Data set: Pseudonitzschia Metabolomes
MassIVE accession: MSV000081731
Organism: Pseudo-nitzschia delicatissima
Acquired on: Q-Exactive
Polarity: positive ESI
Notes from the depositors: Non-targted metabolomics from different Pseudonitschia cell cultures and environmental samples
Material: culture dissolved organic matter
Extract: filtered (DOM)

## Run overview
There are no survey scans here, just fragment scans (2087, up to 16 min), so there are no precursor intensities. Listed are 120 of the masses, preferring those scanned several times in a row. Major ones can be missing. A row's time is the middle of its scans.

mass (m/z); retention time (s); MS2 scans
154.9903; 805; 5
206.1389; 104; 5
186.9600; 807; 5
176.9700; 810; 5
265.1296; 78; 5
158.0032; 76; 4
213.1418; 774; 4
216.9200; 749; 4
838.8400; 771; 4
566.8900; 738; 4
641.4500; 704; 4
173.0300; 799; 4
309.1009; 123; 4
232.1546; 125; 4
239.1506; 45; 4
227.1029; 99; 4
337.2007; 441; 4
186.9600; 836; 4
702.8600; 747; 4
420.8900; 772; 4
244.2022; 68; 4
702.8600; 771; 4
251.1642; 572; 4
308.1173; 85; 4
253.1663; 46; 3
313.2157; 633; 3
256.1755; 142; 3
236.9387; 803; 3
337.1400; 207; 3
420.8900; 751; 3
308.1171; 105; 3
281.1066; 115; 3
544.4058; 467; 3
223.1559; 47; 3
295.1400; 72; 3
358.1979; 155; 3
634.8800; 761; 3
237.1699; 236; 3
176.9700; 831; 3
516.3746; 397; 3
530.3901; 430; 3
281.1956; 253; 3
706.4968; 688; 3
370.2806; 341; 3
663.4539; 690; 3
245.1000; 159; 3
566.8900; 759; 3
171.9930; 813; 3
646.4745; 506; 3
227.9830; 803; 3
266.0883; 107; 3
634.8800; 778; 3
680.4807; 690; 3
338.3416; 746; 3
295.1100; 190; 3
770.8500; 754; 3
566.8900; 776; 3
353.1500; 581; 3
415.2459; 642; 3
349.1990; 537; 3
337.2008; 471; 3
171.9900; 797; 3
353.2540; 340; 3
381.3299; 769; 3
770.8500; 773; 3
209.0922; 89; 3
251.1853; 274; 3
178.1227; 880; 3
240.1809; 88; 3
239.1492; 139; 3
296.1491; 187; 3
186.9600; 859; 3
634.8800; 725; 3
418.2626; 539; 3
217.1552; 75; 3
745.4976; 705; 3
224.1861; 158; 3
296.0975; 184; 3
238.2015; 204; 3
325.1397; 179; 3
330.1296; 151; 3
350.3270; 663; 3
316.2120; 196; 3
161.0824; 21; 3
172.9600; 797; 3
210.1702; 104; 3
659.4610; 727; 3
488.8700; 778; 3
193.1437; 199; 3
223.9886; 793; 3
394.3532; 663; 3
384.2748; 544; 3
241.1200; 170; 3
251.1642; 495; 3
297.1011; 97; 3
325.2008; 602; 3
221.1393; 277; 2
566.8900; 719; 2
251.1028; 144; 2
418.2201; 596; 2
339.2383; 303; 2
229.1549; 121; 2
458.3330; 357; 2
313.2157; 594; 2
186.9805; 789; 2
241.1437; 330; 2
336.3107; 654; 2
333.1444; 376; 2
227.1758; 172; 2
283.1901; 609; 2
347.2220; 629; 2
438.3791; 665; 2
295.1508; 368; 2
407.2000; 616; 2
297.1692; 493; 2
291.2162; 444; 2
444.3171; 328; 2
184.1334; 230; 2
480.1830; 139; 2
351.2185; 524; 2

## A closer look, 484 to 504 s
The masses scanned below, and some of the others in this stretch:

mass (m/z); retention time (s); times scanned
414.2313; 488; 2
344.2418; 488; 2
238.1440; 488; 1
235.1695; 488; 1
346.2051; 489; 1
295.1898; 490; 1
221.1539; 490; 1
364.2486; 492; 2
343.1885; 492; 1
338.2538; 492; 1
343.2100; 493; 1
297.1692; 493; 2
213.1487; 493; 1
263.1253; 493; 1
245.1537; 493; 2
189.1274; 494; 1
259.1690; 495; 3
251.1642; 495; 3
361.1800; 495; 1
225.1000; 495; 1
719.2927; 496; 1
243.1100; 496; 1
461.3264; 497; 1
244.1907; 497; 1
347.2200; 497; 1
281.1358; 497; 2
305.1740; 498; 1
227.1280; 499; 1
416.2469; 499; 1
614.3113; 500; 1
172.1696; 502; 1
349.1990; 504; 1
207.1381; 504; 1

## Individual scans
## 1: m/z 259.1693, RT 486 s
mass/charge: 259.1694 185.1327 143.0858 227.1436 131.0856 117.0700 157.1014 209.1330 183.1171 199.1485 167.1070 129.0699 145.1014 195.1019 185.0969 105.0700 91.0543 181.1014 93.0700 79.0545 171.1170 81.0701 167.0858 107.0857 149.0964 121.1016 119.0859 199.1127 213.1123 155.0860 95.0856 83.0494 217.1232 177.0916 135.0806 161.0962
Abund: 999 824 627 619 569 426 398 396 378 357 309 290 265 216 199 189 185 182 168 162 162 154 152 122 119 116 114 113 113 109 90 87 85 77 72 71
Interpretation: The ion is C17H23O2+. Estimated probability 1.00.
Annotated peaks: 259.1694: C17H23O2+ (precursor); 227.1436: C16H19O+ (CH4O lost); 217.1232: C14H17O2+ (C3H6 lost); 209.1330: C16H17+; 199.1485: C15H19+ (C2H4O2 lost); 199.1127: C14H15O+ (C3H8O lost); 185.1327: C14H17+ (C3H6O2 lost); 185.0969: C13H13O+ (C4H10O lost); 183.1171: C14H15+ (C3H8O2 lost); 181.1014: C14H13+; 177.0916: C11H13O2+ (C6H10 lost); 171.1170: C13H15+ (C4H8O2 lost); 167.1070: C10H15O2+ (C7H8 lost); 161.0962: C11H13O+ (C6H10O lost); 157.1014: C12H13+ (C5H10O2 lost); 155.0860: C12H11+ (C5H12O2 lost); 149.0964: C10H13O+ (C7H10O lost); 145.1014: C11H13+ (C6H10O2 lost); 143.0858: C11H11+ (C6H12O2 lost); 135.0806: C9H11O+ (C8H12O lost); 131.0856: C10H11+ (C7H12O2 lost); 129.0699: C10H9+ (C7H14O2 lost); 121.1016: C9H13+ (C8H10O2 lost); 119.0859: C9H11+ (C8H12O2 lost); 117.0700: C9H9+ (C8H14O2 lost); 107.0857: C8H11+ (C9H12O2 lost); 105.0700: C8H9+ (C9H14O2 lost); 95.0856: C7H11+ (C10H12O2 lost); 93.0700: C7H9+ (C10H14O2 lost); 91.0543: C7H7+ (C10H16O2 lost); 83.0494: C5H7O+ (C12H16O lost); 81.0701: C6H9+ (C11H14O2 lost); 79.0545: C6H7+ (C11H16O2 lost)

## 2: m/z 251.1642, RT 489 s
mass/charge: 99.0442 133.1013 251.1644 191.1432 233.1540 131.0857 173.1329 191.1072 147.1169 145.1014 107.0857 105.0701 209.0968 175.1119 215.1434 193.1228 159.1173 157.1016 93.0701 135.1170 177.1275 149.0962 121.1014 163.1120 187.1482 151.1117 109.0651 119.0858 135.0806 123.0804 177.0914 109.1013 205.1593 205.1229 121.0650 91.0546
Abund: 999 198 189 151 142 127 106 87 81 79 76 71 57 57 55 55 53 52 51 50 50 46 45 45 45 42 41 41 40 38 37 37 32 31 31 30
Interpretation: Likely formula C15H22O3 ([M+H]+, ion C15H23O3+). Estimated probability 0.87.
Annotated peaks: 251.1644: C15H23O3+ (precursor); 233.1540: C15H21O2+ (H2O lost); 215.1434: C15H19O+ (2 H2O lost); 193.1228: C12H17O2+ (C3H6O lost); 191.1432: C13H19O+ (C2H4O2 lost); 191.1072: C12H15O2+ (C3H8O lost); 187.1482: C14H19+ (CH2O2 + H2O lost); 177.1275: C12H17O+ (C3H6O2 lost); 175.1119: C12H15O+ (C3H8O2 lost); 173.1329: C13H17+ (C2H6O3 lost); 163.1120: C11H15O+ (C4H8O2 lost); 159.1173: C12H15+ (C3H8O3 lost); 157.1016: C12H13+; 151.1117: C10H15O+ (C5H8O2 lost); 149.0962: C10H13O+ (C5H10O2 lost); 147.1169: C11H15+ (C4H8O3 lost); 145.1014: C11H13+ (C4H10O3 lost); 135.1170: C10H15+ (C5H8O3 lost); 133.1013: C10H13+ (C5H10O3 lost); 131.0857: C10H11+ (C5H12O3 lost); 121.1014: C9H13+ (C6H10O3 lost); 119.0858: C9H11+ (C6H12O3 lost); 109.0651: C7H9O+ (C8H14O2 lost); 107.0857: C8H11+ (C7H12O3 lost); 105.0701: C8H9+ (C7H14O3 lost); 99.0442: C5H7O2+ (C10H16O lost); 93.0701: C7H9+ (C8H14O3 lost)

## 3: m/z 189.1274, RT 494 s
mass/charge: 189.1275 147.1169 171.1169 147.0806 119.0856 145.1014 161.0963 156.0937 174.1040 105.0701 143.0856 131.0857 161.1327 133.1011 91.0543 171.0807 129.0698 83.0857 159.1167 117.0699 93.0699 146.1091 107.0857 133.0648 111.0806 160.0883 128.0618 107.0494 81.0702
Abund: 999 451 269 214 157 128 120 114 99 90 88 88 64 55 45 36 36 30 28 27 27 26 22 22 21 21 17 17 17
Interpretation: The ion is C13H17O+. Estimated probability 1.00.
Annotated peaks: 189.1275: C13H17O+ (precursor); 174.1040: C12H14O+•; 171.1169: C13H15+ (H2O lost); 161.1327: C12H17+ (CO lost); 161.0963: C11H13O+ (C2H4 lost); 159.1167: C12H15+ (CH2O lost); 156.0937: C12H12+•; 147.1169: C11H15+ (C2H2O lost); 147.0806: C10H11O+ (C3H6 lost); 145.1014: C11H13+ (C2H4O lost); 143.0856: C11H11+ (C2H6O lost); 133.1011: C10H13+ (C3H4O lost); 133.0648: C9H9O+ (C4H8 lost); 131.0857: C10H11+ (C3H6O lost); 129.0698: C10H9+ (C3H8O lost); 119.0856: C9H11+ (C4H6O lost); 117.0699: C9H9+ (C4H8O lost); 111.0806: C7H11O+ (C6H6 lost); 107.0857: C8H11+ (C5H6O lost); 105.0701: C8H9+ (C5H8O lost); 93.0699: C7H9+ (C6H8O lost); 91.0543: C7H7+ (C6H10O lost); 83.0857: C6H11+ (C7H6O lost)

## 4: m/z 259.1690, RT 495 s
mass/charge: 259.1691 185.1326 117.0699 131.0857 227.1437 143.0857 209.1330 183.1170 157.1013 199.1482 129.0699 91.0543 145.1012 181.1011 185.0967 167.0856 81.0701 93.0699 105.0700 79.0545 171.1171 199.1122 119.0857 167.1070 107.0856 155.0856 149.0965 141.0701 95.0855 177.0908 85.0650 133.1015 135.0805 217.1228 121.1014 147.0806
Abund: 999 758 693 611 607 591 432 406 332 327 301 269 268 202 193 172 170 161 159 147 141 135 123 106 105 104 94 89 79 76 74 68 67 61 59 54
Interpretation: The ion is C17H23O2+. Estimated probability 1.00.
Annotated peaks: 259.1691: C17H23O2+ (precursor); 227.1437: C16H19O+ (CH4O lost); 217.1228: C14H17O2+ (C3H6 lost); 209.1330: C16H17+; 199.1482: C15H19+ (C2H4O2 lost); 199.1122: C14H15O+ (C3H8O lost); 185.1326: C14H17+ (C3H6O2 lost); 185.0967: C13H13O+ (C4H10O lost); 183.1170: C14H15+ (C3H8O2 lost); 181.1011: C14H13+; 177.0908: C11H13O2+ (C6H10 lost); 171.1171: C13H15+ (C4H8O2 lost); 167.1070: C10H15O2+ (C7H8 lost); 157.1013: C12H13+ (C5H10O2 lost); 155.0856: C12H11+ (C5H12O2 lost); 149.0965: C10H13O+ (C7H10O lost); 147.0806: C10H11O+ (C7H12O lost); 145.1012: C11H13+ (C6H10O2 lost); 143.0857: C11H11+ (C6H12O2 lost); 141.0701: C11H9+ (C6H14O2 lost); 135.0805: C9H11O+ (C8H12O lost); 133.1015: C10H13+ (C7H10O2 lost); 131.0857: C10H11+ (C7H12O2 lost); 129.0699: C10H9+ (C7H14O2 lost); 121.1014: C9H13+ (C8H10O2 lost); 119.0857: C9H11+ (C8H12O2 lost); 117.0699: C9H9+ (C8H14O2 lost); 107.0856: C8H11+ (C9H12O2 lost); 105.0700: C8H9+ (C9H14O2 lost); 95.0855: C7H11+ (C10H12O2 lost); 93.0699: C7H9+ (C10H14O2 lost); 91.0543: C7H7+ (C10H16O2 lost); 85.0650: C5H9O+ (C12H14O lost); 81.0701: C6H9+ (C11H14O2 lost); 79.0545: C6H7+ (C11H16O2 lost)

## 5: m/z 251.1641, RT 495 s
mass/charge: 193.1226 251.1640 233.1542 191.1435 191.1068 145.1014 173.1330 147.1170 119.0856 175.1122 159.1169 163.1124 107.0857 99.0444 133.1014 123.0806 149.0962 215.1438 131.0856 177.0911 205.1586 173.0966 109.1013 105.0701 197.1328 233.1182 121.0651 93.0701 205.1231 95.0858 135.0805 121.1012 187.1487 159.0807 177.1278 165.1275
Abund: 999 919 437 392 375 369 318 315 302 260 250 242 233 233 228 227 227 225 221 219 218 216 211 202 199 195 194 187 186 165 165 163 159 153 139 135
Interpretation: The ion is C15H23O3+. Estimated probability 1.00.
Annotated peaks: 251.1640: C15H23O3+ (precursor); 233.1542: C15H21O2+ (H2O lost); 215.1438: C15H19O+ (2 H2O lost); 205.1586: C14H21O+ (CH2O2 lost); 205.1231: C13H17O2+ (C2H6O lost); 197.1328: C15H17+ (3 H2O lost); 193.1226: C12H17O2+ (C3H6O lost); 191.1435: C13H19O+ (C2H4O2 lost); 191.1068: C12H15O2+ (C3H8O lost); 187.1487: C14H19+ (CH2O2 + H2O lost); 177.1278: C12H17O+ (C3H6O2 lost); 177.0911: C11H13O2+ (C4H10O lost); 175.1122: C12H15O+ (C3H8O2 lost); 173.1330: C13H17+ (C2H6O3 lost); 173.0966: C12H13O+; 165.1275: C11H17O+ (C4H6O2 lost); 163.1124: C11H15O+ (C4H8O2 lost); 159.1169: C12H15+ (C3H8O3 lost); 149.0962: C10H13O+ (C5H10O2 lost); 147.1170: C11H15+ (C4H8O3 lost); 145.1014: C11H13+ (C4H10O3 lost); 135.0805: C9H11O+ (C6H12O2 lost); 133.1014: C10H13+ (C5H10O3 lost); 131.0856: C10H11+ (C5H12O3 lost); 123.0806: C8H11O+ (C7H12O2 lost); 121.1012: C9H13+ (C6H10O3 lost); 121.0651: C8H9O+ (C7H14O2 lost); 119.0856: C9H11+ (C6H12O3 lost); 109.1013: C8H13+ (C7H10O3 lost); 107.0857: C8H11+ (C7H12O3 lost); 105.0701: C8H9+ (C7H14O3 lost); 99.0444: C5H7O2+ (C10H16O lost); 95.0858: C7H11+ (C8H12O3 lost); 93.0701: C7H9+ (C8H14O3 lost)

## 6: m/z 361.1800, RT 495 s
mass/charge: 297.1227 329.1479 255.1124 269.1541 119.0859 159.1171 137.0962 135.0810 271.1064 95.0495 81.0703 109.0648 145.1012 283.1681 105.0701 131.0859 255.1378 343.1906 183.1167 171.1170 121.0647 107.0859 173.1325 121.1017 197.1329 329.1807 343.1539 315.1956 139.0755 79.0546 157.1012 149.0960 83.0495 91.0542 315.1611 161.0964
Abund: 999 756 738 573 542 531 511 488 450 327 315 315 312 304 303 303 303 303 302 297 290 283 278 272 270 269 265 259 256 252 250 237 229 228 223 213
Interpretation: Low-mass fragments fit 173.1325 C13H17+, 171.1170 C13H15+, 159.1171 C12H15+, 157.1012 C12H13+, 145.1012 C11H13+, 137.0962 C9H13O+, 135.0810 C9H11O+, 131.0859 C10H11+, 121.1017 C9H13+, 121.0647 C8H9O+, 119.0859 C9H11+, 109.0648 C7H9O+, 107.0859 C8H11+, 105.0701 C8H9+, 95.0495 C6H7O+, 91.0542 C7H7+, 83.0495 C5H7O+, 81.0703 C6H9+, 79.0546 C6H7+. Possible markers: 91.0542 (benzyl or tropylium). No formula scored well. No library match.

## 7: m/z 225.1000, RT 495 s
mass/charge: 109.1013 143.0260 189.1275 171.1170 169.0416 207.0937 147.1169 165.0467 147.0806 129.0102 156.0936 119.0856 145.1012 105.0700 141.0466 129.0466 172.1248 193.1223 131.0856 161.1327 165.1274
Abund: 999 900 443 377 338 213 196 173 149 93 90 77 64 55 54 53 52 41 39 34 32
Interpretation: Low-mass fragments fit 145.1012 C11H13+, 119.0856 C9H11+, 109.1013 C8H13+, 105.0700 C8H9+. No formula scored well. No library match.

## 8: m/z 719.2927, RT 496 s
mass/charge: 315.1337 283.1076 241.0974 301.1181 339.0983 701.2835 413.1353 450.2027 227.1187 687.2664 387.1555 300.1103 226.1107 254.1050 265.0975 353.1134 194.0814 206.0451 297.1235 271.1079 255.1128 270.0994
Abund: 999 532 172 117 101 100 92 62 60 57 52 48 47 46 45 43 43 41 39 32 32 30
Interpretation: Formula candidates: C37H43N4O11+, score 0.19. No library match.

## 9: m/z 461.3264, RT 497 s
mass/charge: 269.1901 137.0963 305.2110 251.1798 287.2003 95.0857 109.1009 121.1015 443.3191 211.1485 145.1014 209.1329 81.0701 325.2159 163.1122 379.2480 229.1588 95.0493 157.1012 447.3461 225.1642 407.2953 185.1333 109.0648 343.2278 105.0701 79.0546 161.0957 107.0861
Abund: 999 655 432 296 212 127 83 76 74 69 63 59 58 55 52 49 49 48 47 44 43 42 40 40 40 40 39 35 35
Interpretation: The ion is C28H45O5+. Estimated probability 0.99.
Annotated peaks: 407.2953: C28H39O2+ (3 H2O lost); 379.2480: C22H35O5+ (C6H10 lost); 343.2278: C22H31O3+ (C6H14O2 lost); 305.2110: C19H29O3+ (C9H16O2 lost); 287.2003: C19H27O2+ (C9H18O3 lost); 269.1901: C19H25O+ (C9H20O4 lost); 251.1798: C19H23+; 229.1588: C16H21O+; 225.1642: C17H21+; 211.1485: C16H19+; 209.1329: C16H17+; 185.1333: C14H17+; 163.1122: C11H15O+; 157.1012: C12H13+; 145.1014: C11H13+; 137.0963: C9H13O+; 121.1015: C9H13+; 109.1009: C8H13+; 109.0648: C7H9O+; 95.0857: C7H11+; 95.0493: C6H7O+; 81.0701: C6H9+

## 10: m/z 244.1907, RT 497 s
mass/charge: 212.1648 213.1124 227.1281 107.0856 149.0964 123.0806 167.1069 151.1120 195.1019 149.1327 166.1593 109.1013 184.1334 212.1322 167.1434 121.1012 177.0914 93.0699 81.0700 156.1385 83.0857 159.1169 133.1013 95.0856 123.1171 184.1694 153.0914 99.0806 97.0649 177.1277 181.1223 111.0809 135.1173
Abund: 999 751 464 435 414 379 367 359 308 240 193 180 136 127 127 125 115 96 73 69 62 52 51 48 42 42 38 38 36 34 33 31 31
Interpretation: The ion is C13H26NO3+. Estimated probability 1.00.
Annotated peaks: 212.1648: C12H22NO2+ (CH4O lost); 184.1694: C11H22NO+ (C2H4O2 lost); 184.1334: C10H18NO2+ (C3H8O lost); 167.1434: C11H19O+ (C2H7NO2 lost); 167.1069: C10H15O2+; 166.1593: C11H20N+ (C2H6O3 lost); 159.1169: C12H15+; 156.1385: C9H18NO+ (C4H8O2 lost); 151.1120: C10H15O+; 149.1327: C11H17+; 149.0964: C10H13O+; 133.1013: C10H13+; 123.1171: C9H15+ (C4H11NO3 lost); 123.0806: C8H11O+; 121.1012: C9H13+; 109.1013: C8H13+ (C5H13NO3 lost); 107.0856: C8H11+; 95.0856: C7H11+ (C6H15NO3 lost); 93.0699: C7H9+; 83.0857: C6H11+ (C7H15NO3 lost); 81.0700: C6H9+ (C7H17NO3 lost)

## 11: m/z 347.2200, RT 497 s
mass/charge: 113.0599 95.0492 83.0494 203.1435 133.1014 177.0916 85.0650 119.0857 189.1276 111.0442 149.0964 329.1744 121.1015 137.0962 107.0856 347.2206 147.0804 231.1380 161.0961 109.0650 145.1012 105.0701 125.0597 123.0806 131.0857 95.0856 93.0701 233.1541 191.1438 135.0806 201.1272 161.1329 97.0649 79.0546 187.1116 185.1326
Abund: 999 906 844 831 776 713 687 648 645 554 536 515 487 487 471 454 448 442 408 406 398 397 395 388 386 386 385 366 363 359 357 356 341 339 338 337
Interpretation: The ion is C21H31O4+. Estimated probability 0.99.
Annotated peaks: 347.2206: C21H31O4+ (precursor); 233.1541: C15H21O2+ (C6H10O2 lost); 231.1380: C15H19O2+ (C6H12O2 lost); 203.1435: C14H19O+ (C7H12O3 lost); 201.1272: C14H17O+ (C7H14O3 lost); 191.1438: C13H19O+ (C8H12O3 lost); 189.1276: C13H17O+ (C8H14O3 lost); 187.1116: C13H15O+ (C8H16O3 lost); 185.1326: C14H17+ (C7H14O4 lost); 177.0916: C11H13O2+ (C10H18O2 lost); 161.1329: C12H17+ (C9H14O4 lost); 161.0961: C11H13O+ (C10H18O3 lost); 149.0964: C10H13O+ (C11H18O3 lost); 147.0804: C10H11O+; 145.1012: C11H13+; 137.0962: C9H13O+; 135.0806: C9H11O+; 133.1014: C10H13+; 131.0857: C10H11+; 125.0597: C7H9O2+; 123.0806: C8H11O+; 121.1015: C9H13+; 119.0857: C9H11+; 113.0599: C6H9O2+; 111.0442: C6H7O2+; 109.0650: C7H9O+; 107.0856: C8H11+; 105.0701: C8H9+; 97.0649: C6H9O+; 95.0856: C7H11+; 95.0492: C6H7O+; 93.0701: C7H9+; 85.0650: C5H9O+; 83.0494: C5H7O+; 79.0546: C6H7+

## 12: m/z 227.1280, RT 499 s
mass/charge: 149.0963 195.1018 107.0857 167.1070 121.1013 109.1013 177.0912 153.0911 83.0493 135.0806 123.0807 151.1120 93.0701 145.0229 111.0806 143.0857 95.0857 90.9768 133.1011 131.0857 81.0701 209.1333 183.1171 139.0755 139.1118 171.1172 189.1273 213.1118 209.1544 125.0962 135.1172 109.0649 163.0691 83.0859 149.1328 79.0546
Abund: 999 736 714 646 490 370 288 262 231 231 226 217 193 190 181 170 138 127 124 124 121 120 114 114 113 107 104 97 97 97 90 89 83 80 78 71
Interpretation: The ion is C12H19O4+. Estimated probability 1.00.
Annotated peaks: 213.1118: C11H17O4+ (CH2 lost); 195.1018: C11H15O3+ (CH4O lost); 177.0912: C11H13O2+; 167.1070: C10H15O2+ (C2H4O2 lost); 153.0911: C9H13O2+ (C3H6O2 lost); 151.1120: C10H15O+ (C2H4O3 lost); 149.1328: C11H17+ (CH2O4 lost); 149.0963: C10H13O+ (C2H6O3 lost); 143.0857: C11H11+; 139.1118: C9H15O+ (C3H4O3 lost); 139.0755: C8H11O2+ (C4H8O2 lost); 135.1172: C10H15+ (C2H4O4 lost); 135.0806: C9H11O+ (C3H8O3 lost); 133.1011: C10H13+ (C2H6O4 lost); 131.0857: C10H11+; 125.0962: C8H13O+ (C4H6O3 lost); 123.0807: C8H11O+ (C4H8O3 lost); 121.1013: C9H13+ (C3H6O4 lost); 111.0806: C7H11O+ (C5H8O3 lost); 109.1013: C8H13+ (C4H6O4 lost); 109.0649: C7H9O+ (C5H10O3 lost); 107.0857: C8H11+ (C4H8O4 lost); 95.0857: C7H11+ (C5H8O4 lost); 93.0701: C7H9+ (C5H10O4 lost); 83.0859: C6H11+ (C6H8O4 lost); 83.0493: C5H7O+ (C7H12O3 lost); 81.0701: C6H9+ (C6H10O4 lost); 79.0546: C6H7+ (C6H12O4 lost)

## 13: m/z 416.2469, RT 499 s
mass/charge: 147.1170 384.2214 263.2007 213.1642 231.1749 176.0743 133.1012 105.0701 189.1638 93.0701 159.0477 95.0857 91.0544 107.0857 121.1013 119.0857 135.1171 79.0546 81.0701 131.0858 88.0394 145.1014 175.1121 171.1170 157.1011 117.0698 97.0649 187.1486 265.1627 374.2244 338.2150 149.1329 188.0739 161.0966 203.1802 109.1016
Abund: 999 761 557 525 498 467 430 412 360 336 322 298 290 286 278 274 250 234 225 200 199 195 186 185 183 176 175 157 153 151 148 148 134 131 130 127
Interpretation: Likely formula C21H37NO5S ([M+H]+, ion C21H38NO5S+). Estimated probability 0.97.
Annotated peaks: 384.2214: C20H34NO4S+ (CH4O lost); 338.2150: C19H32NO2S+ (C2H6O3 lost); 265.1627: C16H25OS+ (C5H13NO4 lost); 263.2007: C17H27O2+ (C4H11NO3S lost); 231.1749: C16H23O+; 213.1642: C16H21+; 203.1802: C15H23+; 189.1638: C14H21+; 188.0739: C8H14NO2S+; 187.1486: C14H19+; 176.0743: C7H14NO2S+; 175.1121: C12H15O+; 171.1170: C13H15+; 161.0966: C11H13O+; 159.0477: C7H11O2S+; 157.1011: C12H13+; 149.1329: C11H17+; 147.1170: C11H15+; 145.1014: C11H13+; 135.1171: C10H15+; 133.1012: C10H13+; 131.0858: C10H11+; 121.1013: C9H13+; 119.0857: C9H11+; 117.0698: C9H9+; 109.1016: C8H13+; 107.0857: C8H11+; 105.0701: C8H9+; 97.0649: C6H9O+; 95.0857: C7H11+; 93.0701: C7H9+; 91.0544: C7H7+; 88.0394: C3H6NO2+; 81.0701: C6H9+; 79.0546: C6H7+

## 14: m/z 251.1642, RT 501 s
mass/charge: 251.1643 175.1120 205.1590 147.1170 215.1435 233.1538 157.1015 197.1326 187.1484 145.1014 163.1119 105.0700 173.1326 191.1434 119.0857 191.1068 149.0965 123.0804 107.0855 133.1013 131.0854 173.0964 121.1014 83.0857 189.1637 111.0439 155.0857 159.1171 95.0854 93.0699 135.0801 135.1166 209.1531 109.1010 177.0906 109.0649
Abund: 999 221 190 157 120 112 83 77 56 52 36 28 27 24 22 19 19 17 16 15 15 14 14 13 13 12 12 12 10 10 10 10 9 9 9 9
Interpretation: The ion is C15H23O3+. Estimated probability 1.00.
Annotated peaks: 251.1643: C15H23O3+ (precursor); 233.1538: C15H21O2+ (H2O lost); 215.1435: C15H19O+ (2 H2O lost); 209.1531: C13H21O2+ (C2H2O lost); 205.1590: C14H21O+ (CH2O2 lost); 197.1326: C15H17+ (3 H2O lost); 191.1434: C13H19O+ (C2H4O2 lost); 191.1068: C12H15O2+ (C3H8O lost); 189.1637: C14H21+ (CH2O3 lost); 187.1484: C14H19+ (CH2O2 + H2O lost); 177.0906: C11H13O2+ (C4H10O lost); 175.1120: C12H15O+ (C3H8O2 lost); 173.1326: C13H17+ (C2H6O3 lost); 173.0964: C12H13O+; 163.1119: C11H15O+ (C4H8O2 lost); 159.1171: C12H15+ (C3H8O3 lost); 157.1015: C12H13+; 155.0857: C12H11+; 149.0965: C10H13O+ (C5H10O2 lost); 147.1170: C11H15+ (C4H8O3 lost); 145.1014: C11H13+ (C4H10O3 lost); 135.1166: C10H15+ (C5H8O3 lost); 135.0801: C9H11O+ (C6H12O2 lost); 133.1013: C10H13+ (C5H10O3 lost); 131.0854: C10H11+ (C5H12O3 lost); 123.0804: C8H11O+ (C7H12O2 lost); 121.1014: C9H13+ (C6H10O3 lost); 119.0857: C9H11+ (C6H12O3 lost); 111.0439: C6H7O2+ (C9H16O lost); 109.1010: C8H13+ (C7H10O3 lost); 107.0855: C8H11+ (C7H12O3 lost); 105.0700: C8H9+ (C7H14O3 lost); 95.0854: C7H11+ (C8H12O3 lost); 93.0699: C7H9+ (C8H14O3 lost); 83.0857: C6H11+ (C9H12O3 lost)

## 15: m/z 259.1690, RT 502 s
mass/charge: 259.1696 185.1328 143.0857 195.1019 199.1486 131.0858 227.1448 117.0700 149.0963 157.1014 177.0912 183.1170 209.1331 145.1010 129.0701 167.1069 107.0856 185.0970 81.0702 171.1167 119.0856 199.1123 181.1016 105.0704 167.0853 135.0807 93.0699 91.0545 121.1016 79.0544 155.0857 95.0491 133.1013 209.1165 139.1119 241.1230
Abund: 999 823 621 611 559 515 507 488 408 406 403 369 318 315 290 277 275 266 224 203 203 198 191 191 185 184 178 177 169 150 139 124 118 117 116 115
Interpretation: The ion is C17H23O2+. Estimated probability 1.00.
Annotated peaks: 259.1696: C17H23O2+ (precursor); 209.1331: C16H17+; 199.1486: C15H19+ (C2H4O2 lost); 199.1123: C14H15O+ (C3H8O lost); 185.1328: C14H17+ (C3H6O2 lost); 185.0970: C13H13O+ (C4H10O lost); 183.1170: C14H15+ (C3H8O2 lost); 181.1016: C14H13+; 177.0912: C11H13O2+ (C6H10 lost); 171.1167: C13H15+ (C4H8O2 lost); 167.1069: C10H15O2+ (C7H8 lost); 157.1014: C12H13+ (C5H10O2 lost); 155.0857: C12H11+ (C5H12O2 lost); 149.0963: C10H13O+ (C7H10O lost); 145.1010: C11H13+ (C6H10O2 lost); 143.0857: C11H11+ (C6H12O2 lost); 139.1119: C9H15O+ (C8H8O lost); 135.0807: C9H11O+ (C8H12O lost); 133.1013: C10H13+ (C7H10O2 lost); 131.0858: C10H11+ (C7H12O2 lost); 129.0701: C10H9+ (C7H14O2 lost); 121.1016: C9H13+ (C8H10O2 lost); 119.0856: C9H11+ (C8H12O2 lost); 117.0700: C9H9+ (C8H14O2 lost); 107.0856: C8H11+ (C9H12O2 lost); 105.0704: C8H9+ (C9H14O2 lost); 95.0491: C6H7O+ (C11H16O lost); 93.0699: C7H9+ (C10H14O2 lost); 91.0545: C7H7+ (C10H16O2 lost); 81.0702: C6H9+ (C11H14O2 lost); 79.0544: C6H7+ (C11H16O2 lost)

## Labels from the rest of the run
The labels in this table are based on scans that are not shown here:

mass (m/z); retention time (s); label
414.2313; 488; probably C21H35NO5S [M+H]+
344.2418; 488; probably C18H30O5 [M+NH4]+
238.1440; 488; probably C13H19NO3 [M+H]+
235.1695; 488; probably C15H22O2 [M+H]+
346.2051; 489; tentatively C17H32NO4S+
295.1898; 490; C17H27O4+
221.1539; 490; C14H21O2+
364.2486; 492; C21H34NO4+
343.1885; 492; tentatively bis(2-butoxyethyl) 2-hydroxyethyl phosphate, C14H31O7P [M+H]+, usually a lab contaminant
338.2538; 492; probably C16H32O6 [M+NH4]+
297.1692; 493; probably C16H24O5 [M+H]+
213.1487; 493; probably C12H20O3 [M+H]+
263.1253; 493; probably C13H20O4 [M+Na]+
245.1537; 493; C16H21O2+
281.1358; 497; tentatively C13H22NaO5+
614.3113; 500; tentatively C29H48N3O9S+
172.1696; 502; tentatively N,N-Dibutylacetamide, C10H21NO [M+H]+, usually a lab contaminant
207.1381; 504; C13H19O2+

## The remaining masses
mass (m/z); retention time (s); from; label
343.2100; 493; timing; probably [M+Na]+ of the molecule that gives 338.2538 (C16H32O6)
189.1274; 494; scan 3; C13H17O+
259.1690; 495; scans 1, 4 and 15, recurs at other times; C17H23O2+ (perhaps background, or a peak's tail)
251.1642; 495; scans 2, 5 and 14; probably C15H22O3 [M+H]+
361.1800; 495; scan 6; unknown
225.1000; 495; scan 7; unknown
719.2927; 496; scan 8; unknown
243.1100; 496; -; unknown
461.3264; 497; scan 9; C28H45O5+
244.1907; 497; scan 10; C13H26NO3+
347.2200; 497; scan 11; C21H31O4+
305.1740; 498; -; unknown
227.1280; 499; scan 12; C12H19O4+
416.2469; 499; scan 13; probably C21H37NO5S [M+H]+
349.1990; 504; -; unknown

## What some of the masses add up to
- At 492 s, 2 masses probably come from one molecule, C16H32O6: 338.2538 [M+NH4]+ and 343.2100 [M+Na]+.